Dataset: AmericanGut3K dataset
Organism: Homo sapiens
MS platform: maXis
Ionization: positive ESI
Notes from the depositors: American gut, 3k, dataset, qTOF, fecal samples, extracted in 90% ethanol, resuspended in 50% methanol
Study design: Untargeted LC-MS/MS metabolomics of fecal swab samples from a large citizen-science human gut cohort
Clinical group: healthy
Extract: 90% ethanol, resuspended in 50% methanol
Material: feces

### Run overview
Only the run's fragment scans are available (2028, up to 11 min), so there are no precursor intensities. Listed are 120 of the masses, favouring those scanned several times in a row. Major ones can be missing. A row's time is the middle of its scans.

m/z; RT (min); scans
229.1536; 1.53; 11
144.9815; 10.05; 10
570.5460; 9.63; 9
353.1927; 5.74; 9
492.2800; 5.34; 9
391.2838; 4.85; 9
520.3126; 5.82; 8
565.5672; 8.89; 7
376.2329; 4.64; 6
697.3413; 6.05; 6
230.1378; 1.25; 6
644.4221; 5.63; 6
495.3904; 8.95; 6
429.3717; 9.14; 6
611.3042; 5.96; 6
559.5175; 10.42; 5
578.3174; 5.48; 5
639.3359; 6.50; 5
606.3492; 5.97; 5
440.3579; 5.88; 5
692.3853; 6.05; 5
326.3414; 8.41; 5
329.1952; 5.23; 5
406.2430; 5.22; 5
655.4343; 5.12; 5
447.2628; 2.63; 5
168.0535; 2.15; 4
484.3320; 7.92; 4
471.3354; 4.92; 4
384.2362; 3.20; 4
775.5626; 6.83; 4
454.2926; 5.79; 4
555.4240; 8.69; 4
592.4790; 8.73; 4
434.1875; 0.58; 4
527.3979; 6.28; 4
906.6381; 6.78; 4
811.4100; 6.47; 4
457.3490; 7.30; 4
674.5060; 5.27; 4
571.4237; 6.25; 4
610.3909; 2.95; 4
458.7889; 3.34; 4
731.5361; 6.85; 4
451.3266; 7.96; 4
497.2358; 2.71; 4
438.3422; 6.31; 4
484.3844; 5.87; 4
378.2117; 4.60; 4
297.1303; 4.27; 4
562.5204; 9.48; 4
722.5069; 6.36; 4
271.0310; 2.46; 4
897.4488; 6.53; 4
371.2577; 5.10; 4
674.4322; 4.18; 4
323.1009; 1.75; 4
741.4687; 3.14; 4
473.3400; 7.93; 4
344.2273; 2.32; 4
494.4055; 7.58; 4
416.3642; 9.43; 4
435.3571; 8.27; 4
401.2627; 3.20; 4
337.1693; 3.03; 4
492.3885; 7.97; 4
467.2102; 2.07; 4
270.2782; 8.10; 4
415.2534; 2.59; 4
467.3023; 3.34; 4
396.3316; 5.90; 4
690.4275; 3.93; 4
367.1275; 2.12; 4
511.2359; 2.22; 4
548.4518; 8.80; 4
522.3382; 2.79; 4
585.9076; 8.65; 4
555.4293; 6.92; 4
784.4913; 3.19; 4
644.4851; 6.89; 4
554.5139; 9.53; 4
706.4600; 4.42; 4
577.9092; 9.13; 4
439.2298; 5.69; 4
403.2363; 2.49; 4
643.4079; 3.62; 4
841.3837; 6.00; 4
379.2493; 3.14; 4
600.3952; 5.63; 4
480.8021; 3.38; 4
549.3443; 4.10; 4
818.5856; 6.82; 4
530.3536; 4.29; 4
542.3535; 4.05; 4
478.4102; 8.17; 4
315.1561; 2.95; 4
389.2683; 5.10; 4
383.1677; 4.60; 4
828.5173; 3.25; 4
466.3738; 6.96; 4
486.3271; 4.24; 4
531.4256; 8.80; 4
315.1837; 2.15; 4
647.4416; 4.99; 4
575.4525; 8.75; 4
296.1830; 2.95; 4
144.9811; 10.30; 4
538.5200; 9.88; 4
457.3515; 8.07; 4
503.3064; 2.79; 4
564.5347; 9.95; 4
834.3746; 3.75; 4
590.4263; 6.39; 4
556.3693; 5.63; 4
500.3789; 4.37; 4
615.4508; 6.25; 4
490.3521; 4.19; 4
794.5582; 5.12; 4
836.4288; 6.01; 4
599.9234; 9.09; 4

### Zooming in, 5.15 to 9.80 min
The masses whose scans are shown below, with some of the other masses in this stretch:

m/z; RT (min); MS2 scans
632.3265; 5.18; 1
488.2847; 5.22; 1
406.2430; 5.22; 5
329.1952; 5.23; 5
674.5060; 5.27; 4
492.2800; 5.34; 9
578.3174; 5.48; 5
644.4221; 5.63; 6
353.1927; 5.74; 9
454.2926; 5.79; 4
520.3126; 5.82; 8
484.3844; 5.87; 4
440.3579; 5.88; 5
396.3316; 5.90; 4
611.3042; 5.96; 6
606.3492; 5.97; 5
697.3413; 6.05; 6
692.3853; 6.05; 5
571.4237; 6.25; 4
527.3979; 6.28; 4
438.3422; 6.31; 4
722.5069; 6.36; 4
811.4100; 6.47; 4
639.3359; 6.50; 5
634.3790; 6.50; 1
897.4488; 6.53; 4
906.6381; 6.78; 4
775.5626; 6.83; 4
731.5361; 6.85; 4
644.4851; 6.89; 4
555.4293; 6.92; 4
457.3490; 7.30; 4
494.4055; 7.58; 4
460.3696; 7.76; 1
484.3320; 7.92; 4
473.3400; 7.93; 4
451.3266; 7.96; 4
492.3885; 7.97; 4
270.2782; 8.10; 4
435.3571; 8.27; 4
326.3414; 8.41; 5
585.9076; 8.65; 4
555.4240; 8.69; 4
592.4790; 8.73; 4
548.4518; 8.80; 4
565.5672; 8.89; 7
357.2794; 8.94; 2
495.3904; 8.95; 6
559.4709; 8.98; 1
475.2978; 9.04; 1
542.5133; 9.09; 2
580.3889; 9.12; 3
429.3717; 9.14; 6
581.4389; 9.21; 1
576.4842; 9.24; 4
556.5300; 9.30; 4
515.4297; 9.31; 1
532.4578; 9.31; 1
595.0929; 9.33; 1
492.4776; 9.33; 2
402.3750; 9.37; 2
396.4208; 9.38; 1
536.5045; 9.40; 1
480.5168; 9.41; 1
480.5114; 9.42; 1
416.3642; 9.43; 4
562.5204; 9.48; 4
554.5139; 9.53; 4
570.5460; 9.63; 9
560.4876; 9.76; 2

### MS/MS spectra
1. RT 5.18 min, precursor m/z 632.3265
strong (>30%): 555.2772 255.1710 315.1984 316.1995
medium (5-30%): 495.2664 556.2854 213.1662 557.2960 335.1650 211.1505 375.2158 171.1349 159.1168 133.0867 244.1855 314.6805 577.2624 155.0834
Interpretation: Ion formula probably C30H50NO13+.
Fragment ions: 557.2960: C28H45O11+ (C2H5NO2 lost) | 556.2854: C28H44O11+• | 555.2772: C28H43O11+ (C2H7NO2 lost) | 375.2158: C22H31O5+ | 335.1650: C22H23O3+ | 315.1984: C23H25N+• | 159.1168: C12H15+

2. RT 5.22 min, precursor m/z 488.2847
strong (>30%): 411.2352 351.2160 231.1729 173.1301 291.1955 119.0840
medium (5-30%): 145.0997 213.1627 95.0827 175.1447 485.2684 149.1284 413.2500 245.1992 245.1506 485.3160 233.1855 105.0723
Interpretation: Ion formula probably C24H42NO9+.
Fragment ions: 413.2500: C22H37O7+ (C2H5NO2 lost) | 411.2352: C22H35O7+ (C2H7NO2 lost) | 351.2160: C20H31O5+ | 291.1955: C18H27O3+ | 231.1729: C16H23O+ | 213.1627: C16H21+

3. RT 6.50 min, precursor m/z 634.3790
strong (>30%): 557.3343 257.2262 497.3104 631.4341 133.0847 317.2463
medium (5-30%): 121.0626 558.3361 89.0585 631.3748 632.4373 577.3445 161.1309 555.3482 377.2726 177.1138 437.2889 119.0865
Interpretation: Ion formula probably C31H56NO12+. This ion alone may not settle the call.
Fragment ions: 577.3445: C28H51NO11+• | 557.3343: C29H49O10+ (C2H7NO2 lost) | 555.3482: C30H51O9+ (CH5NO3 lost) | 497.3104: C27H45O8+ | 437.2889: C25H41O6+ | 317.2463: C21H33O2+ | 257.2262: C19H29+ | 89.0585: C4H9O2+

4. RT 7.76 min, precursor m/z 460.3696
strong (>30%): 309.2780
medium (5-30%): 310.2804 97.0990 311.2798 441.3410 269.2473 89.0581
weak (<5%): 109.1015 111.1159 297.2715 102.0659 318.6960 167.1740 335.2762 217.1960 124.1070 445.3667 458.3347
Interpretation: Ion formula probably C26H51O6+. The selected precursor is its M+1 isotope peak.

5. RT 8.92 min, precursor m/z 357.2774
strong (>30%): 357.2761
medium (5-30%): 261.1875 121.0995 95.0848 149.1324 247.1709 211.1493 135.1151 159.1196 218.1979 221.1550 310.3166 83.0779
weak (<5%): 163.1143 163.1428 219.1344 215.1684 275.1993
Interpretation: Ion formula C24H37O2+; adduct and structure open. A better scan would help confirm this.

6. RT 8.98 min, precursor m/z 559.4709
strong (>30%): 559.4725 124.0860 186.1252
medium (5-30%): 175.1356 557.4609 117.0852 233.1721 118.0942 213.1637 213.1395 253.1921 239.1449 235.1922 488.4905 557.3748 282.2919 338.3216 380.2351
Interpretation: Ion formula probably C36H63O4+. A better scan would help confirm this.

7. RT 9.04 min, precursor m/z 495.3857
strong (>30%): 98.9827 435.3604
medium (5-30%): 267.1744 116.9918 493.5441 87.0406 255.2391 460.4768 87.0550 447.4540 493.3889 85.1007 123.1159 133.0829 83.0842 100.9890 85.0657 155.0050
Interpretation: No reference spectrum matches. No confident formula. Small ions: 123.1159 C9H15+, 87.0550 C3H7N2O+, 85.1007 C6H13+.

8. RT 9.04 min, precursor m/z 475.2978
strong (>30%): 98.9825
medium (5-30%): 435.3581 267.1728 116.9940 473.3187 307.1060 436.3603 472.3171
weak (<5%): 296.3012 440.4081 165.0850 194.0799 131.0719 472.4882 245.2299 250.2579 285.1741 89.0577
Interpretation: Ion formula probably C28H44O4P+. A better scan would help confirm this. Some main peaks are unassigned, so the spectrum may be mixed.

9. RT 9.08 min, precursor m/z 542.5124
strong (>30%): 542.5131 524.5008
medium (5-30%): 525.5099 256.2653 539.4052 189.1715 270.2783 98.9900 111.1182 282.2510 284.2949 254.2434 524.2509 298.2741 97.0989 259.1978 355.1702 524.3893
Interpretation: Ion formula probably C33H68NO4+.

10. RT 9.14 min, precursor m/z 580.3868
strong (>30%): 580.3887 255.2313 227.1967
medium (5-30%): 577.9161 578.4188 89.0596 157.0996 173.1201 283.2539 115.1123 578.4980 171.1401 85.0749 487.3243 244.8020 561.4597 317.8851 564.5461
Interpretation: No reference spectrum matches. No confident formula. Small ions: 115.1123 C7H15O+, 89.0596 C4H9O2+, 85.0749 C4H9N2+. Possible markers: 89.0596 (polyethylene glycol unit).

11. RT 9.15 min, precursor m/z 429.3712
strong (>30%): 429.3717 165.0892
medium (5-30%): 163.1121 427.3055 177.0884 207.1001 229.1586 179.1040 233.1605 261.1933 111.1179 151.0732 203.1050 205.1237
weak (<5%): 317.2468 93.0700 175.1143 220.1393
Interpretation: Ion formula probably C29H49O2+.

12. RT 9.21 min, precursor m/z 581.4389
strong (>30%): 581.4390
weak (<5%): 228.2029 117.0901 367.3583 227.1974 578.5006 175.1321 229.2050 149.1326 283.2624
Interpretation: Ion formula probably C32H62NaO7+. This ion alone may not settle the call.
Fragment ions: 581.4390: precursor | 367.3583: C24H47O2+ | 283.2624: C18H35O2+ | 175.1321: C9H19O3+ | 149.1326: C11H17+ | 117.0901: C6H13O2+

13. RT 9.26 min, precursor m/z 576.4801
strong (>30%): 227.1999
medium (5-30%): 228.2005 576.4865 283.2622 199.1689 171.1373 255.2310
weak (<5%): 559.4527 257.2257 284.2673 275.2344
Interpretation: [M+NH4]+ of C32H62O7; a weak lead is CCCCCCCCCCCC(=O)OCCOCCOCCOCCOC(=O)CCCCCCCCCCC or something close to it. Class: Glycerolipids.
Fragment ions: 576.4865: precursor | 559.4527: C32H63O7+ (NH3 lost) | 283.2622: C18H35O2+ | 257.2257: C19H29+ | 255.2310: C16H31O2+ | 227.1999: C14H27O2+ | 199.1689: C12H23O2+ | 171.1373: C10H19O2+

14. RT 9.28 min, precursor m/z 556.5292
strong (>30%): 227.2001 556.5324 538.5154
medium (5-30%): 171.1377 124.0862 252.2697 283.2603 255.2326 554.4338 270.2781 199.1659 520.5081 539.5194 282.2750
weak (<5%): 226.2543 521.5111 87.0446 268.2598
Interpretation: Tentatively the lipid Cer 34:0;O3 (C34H69NO4, [M+H]+).
Fragment ions: 556.5324: precursor | 538.5154: C34H68NO3+ (H2O lost) | 520.5081: C34H66NO2+ (2 H2O lost) | 270.2781: C17H36NO+ | 255.2326: C16H31O2+ | 227.2001: C14H27O2+ | 171.1377: C10H19O2+ | 87.0446: C4H7O2+

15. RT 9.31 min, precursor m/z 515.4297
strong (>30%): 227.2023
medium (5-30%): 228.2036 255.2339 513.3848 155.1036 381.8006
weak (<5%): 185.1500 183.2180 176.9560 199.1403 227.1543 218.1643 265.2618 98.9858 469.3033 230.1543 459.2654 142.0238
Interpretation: Ion formula probably C30H59O6+. A better scan would help confirm this.

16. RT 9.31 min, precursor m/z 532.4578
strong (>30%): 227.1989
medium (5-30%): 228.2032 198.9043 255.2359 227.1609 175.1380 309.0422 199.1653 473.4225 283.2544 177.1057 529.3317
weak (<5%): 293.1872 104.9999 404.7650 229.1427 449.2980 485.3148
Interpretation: Ion formula probably C30H62NO6+.
Fragment ions: 229.1427: C12H21O4+ | 227.1989: C14H27O2+

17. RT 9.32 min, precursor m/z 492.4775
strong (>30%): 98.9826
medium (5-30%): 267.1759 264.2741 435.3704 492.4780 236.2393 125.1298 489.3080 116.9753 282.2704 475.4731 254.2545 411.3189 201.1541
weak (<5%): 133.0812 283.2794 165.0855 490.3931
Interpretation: Ion formula C32H62NO2+; adduct and structure open. A better scan would help confirm this. Some main peaks are unassigned, so the spectrum may be mixed.

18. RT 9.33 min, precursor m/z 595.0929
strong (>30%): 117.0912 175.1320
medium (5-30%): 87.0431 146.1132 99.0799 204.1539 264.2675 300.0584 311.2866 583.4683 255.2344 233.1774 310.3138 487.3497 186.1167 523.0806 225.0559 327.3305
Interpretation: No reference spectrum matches. No confident formula. Small ions: 117.0912 C6H13O2+, 87.0431 C4H7O2+.

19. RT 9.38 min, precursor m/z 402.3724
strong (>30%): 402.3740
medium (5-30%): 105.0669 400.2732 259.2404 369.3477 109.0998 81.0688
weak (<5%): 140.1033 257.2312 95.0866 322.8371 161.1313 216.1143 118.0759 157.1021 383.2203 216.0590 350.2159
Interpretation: Ion formula probably C27H48NO+. A better scan would help confirm this.

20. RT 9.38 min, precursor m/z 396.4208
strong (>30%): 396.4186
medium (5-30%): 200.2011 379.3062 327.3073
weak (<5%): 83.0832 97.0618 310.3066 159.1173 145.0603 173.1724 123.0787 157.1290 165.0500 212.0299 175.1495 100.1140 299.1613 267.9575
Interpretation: Ion formula probably C26H54NO+. A better scan would help confirm this.

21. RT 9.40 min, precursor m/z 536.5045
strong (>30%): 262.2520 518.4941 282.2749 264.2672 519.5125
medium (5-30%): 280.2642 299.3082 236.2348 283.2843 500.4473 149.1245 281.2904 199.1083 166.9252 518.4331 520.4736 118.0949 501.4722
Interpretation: C34H66NO3+; most likely C34H65NO3 as [M+H]+. No structure assigned. Class: Sphingolipids.
Fragment ions: 520.4736: C33H62NO3+ (CH4 lost) | 518.4941: C34H64NO2+ (H2O lost) | 280.2642: C18H34NO+ | 264.2672: C18H34N+ | 262.2520: C18H32N+

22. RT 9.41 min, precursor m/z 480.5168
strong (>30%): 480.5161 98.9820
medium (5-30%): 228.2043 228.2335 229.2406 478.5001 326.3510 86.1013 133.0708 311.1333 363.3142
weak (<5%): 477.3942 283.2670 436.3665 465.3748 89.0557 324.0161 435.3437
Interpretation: Ion formula probably C32H66NO+. A better scan would help confirm this.

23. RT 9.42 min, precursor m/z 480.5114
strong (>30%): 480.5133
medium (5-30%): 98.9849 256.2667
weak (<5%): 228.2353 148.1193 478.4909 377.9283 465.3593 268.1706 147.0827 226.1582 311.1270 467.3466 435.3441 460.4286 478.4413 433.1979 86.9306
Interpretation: Ion formula probably C32H66NO+. A better scan would help confirm this.

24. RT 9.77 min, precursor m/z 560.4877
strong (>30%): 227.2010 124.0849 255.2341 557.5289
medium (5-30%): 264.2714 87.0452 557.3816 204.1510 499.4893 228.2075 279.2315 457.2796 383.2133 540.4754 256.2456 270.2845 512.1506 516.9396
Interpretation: Ion formula probably C32H66NO6+. This ion alone may not settle the call.

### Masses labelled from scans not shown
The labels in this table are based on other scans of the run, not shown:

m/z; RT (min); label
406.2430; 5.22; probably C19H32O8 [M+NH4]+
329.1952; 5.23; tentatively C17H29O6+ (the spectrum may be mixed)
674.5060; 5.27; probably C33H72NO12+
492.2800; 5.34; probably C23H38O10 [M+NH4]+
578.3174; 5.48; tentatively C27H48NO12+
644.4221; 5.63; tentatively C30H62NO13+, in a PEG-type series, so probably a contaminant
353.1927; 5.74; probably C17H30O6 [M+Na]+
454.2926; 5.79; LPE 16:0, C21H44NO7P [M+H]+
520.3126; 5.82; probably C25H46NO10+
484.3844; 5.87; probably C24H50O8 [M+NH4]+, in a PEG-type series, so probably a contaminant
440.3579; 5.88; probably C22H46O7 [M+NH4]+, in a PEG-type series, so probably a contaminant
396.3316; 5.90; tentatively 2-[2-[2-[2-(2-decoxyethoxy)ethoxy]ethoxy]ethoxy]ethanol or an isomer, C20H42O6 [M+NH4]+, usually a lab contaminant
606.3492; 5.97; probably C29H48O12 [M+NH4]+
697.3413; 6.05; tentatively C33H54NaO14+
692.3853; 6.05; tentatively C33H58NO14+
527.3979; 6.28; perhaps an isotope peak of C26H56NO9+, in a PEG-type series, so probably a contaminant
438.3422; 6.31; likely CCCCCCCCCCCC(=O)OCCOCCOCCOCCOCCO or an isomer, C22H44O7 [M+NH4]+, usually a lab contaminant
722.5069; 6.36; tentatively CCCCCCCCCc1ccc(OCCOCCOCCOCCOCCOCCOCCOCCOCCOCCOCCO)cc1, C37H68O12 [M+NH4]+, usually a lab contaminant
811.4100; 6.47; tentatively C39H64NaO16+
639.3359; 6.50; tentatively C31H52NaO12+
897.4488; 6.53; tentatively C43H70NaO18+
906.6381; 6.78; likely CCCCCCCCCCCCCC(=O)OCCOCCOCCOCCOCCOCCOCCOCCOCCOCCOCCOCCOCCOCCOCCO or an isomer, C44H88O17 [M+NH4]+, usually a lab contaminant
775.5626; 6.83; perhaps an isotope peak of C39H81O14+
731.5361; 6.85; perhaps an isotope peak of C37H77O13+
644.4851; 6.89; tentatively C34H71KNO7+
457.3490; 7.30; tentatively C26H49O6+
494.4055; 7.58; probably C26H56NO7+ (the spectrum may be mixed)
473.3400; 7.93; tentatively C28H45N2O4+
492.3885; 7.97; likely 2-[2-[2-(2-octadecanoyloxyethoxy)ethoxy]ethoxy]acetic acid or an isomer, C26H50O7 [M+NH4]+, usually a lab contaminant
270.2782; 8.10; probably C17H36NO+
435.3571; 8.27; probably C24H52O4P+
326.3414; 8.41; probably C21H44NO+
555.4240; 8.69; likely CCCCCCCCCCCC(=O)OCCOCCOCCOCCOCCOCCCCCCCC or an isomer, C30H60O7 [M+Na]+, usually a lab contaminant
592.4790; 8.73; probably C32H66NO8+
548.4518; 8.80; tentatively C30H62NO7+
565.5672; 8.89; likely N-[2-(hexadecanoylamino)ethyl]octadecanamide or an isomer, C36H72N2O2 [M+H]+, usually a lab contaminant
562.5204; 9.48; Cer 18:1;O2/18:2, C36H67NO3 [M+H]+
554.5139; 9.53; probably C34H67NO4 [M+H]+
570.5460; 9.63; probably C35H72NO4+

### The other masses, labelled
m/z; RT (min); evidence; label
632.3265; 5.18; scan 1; tentatively C30H50NO13+
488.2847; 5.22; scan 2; tentatively C24H42NO9+
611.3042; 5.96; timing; probably [M+Na]+ of the molecule that gives 606.3492 (C29H48O12)
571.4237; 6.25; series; likely a PEG-type polymer or detergent, one of a series 44.026 Da apart in neutral mass
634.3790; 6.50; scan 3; tentatively C31H56NO12+
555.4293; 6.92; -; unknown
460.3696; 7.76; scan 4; perhaps an isotope peak of C26H51O6+
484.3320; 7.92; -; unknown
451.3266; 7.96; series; likely a PEG-type polymer or detergent, one of a series 44.026 Da apart in neutral mass
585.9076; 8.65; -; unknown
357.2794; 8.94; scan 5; probably C24H37O2+
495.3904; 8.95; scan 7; unknown
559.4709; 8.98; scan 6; tentatively C36H63O4+
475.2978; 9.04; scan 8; tentatively C28H44O4P+ (the spectrum may be mixed)
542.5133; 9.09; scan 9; tentatively C33H68NO4+
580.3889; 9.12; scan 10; unknown
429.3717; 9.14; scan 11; tentatively C29H49O2+
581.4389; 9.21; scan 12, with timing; probably [M+Na]+ of the molecule that gives 576.4842 (C32H62O7), usually a lab contaminant
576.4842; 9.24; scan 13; tentatively CCCCCCCCCCCC(=O)OCCOCCOCCOCCOC(=O)CCCCCCCCCCC or an isomer, C32H62O7 [M+NH4]+, usually a lab contaminant
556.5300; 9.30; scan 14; tentatively Cer 34:0;O3, C34H69NO4 [M+H]+
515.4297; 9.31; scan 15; tentatively C30H59O6+
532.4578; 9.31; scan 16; tentatively C30H62NO6+
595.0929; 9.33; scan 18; unknown
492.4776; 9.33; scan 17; probably C32H62NO2+ (the spectrum may be mixed)
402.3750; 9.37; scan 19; tentatively C27H48NO+
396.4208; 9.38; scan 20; tentatively C26H54NO+
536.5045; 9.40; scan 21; probably C34H65NO3 [M+H]+
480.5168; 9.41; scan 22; tentatively C32H66NO+
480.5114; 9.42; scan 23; tentatively C32H66NO+
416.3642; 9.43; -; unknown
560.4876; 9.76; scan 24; tentatively C32H66NO6+

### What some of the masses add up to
- At 5.97 min, 2 masses probably come from one molecule, C29H48O12: 606.3492 [M+NH4]+ and 611.3042 [M+Na]+.
- At 9.24 min, 2 masses probably come from one molecule, tentatively CCCCCCCCCCCC(=O)OCCOCCOCCOCCOC(=O)CCCCCCCCCCC or an isomer (C32H62O7), usually a lab contaminant: 576.4842 [M+NH4]+ and 581.4389 [M+Na]+.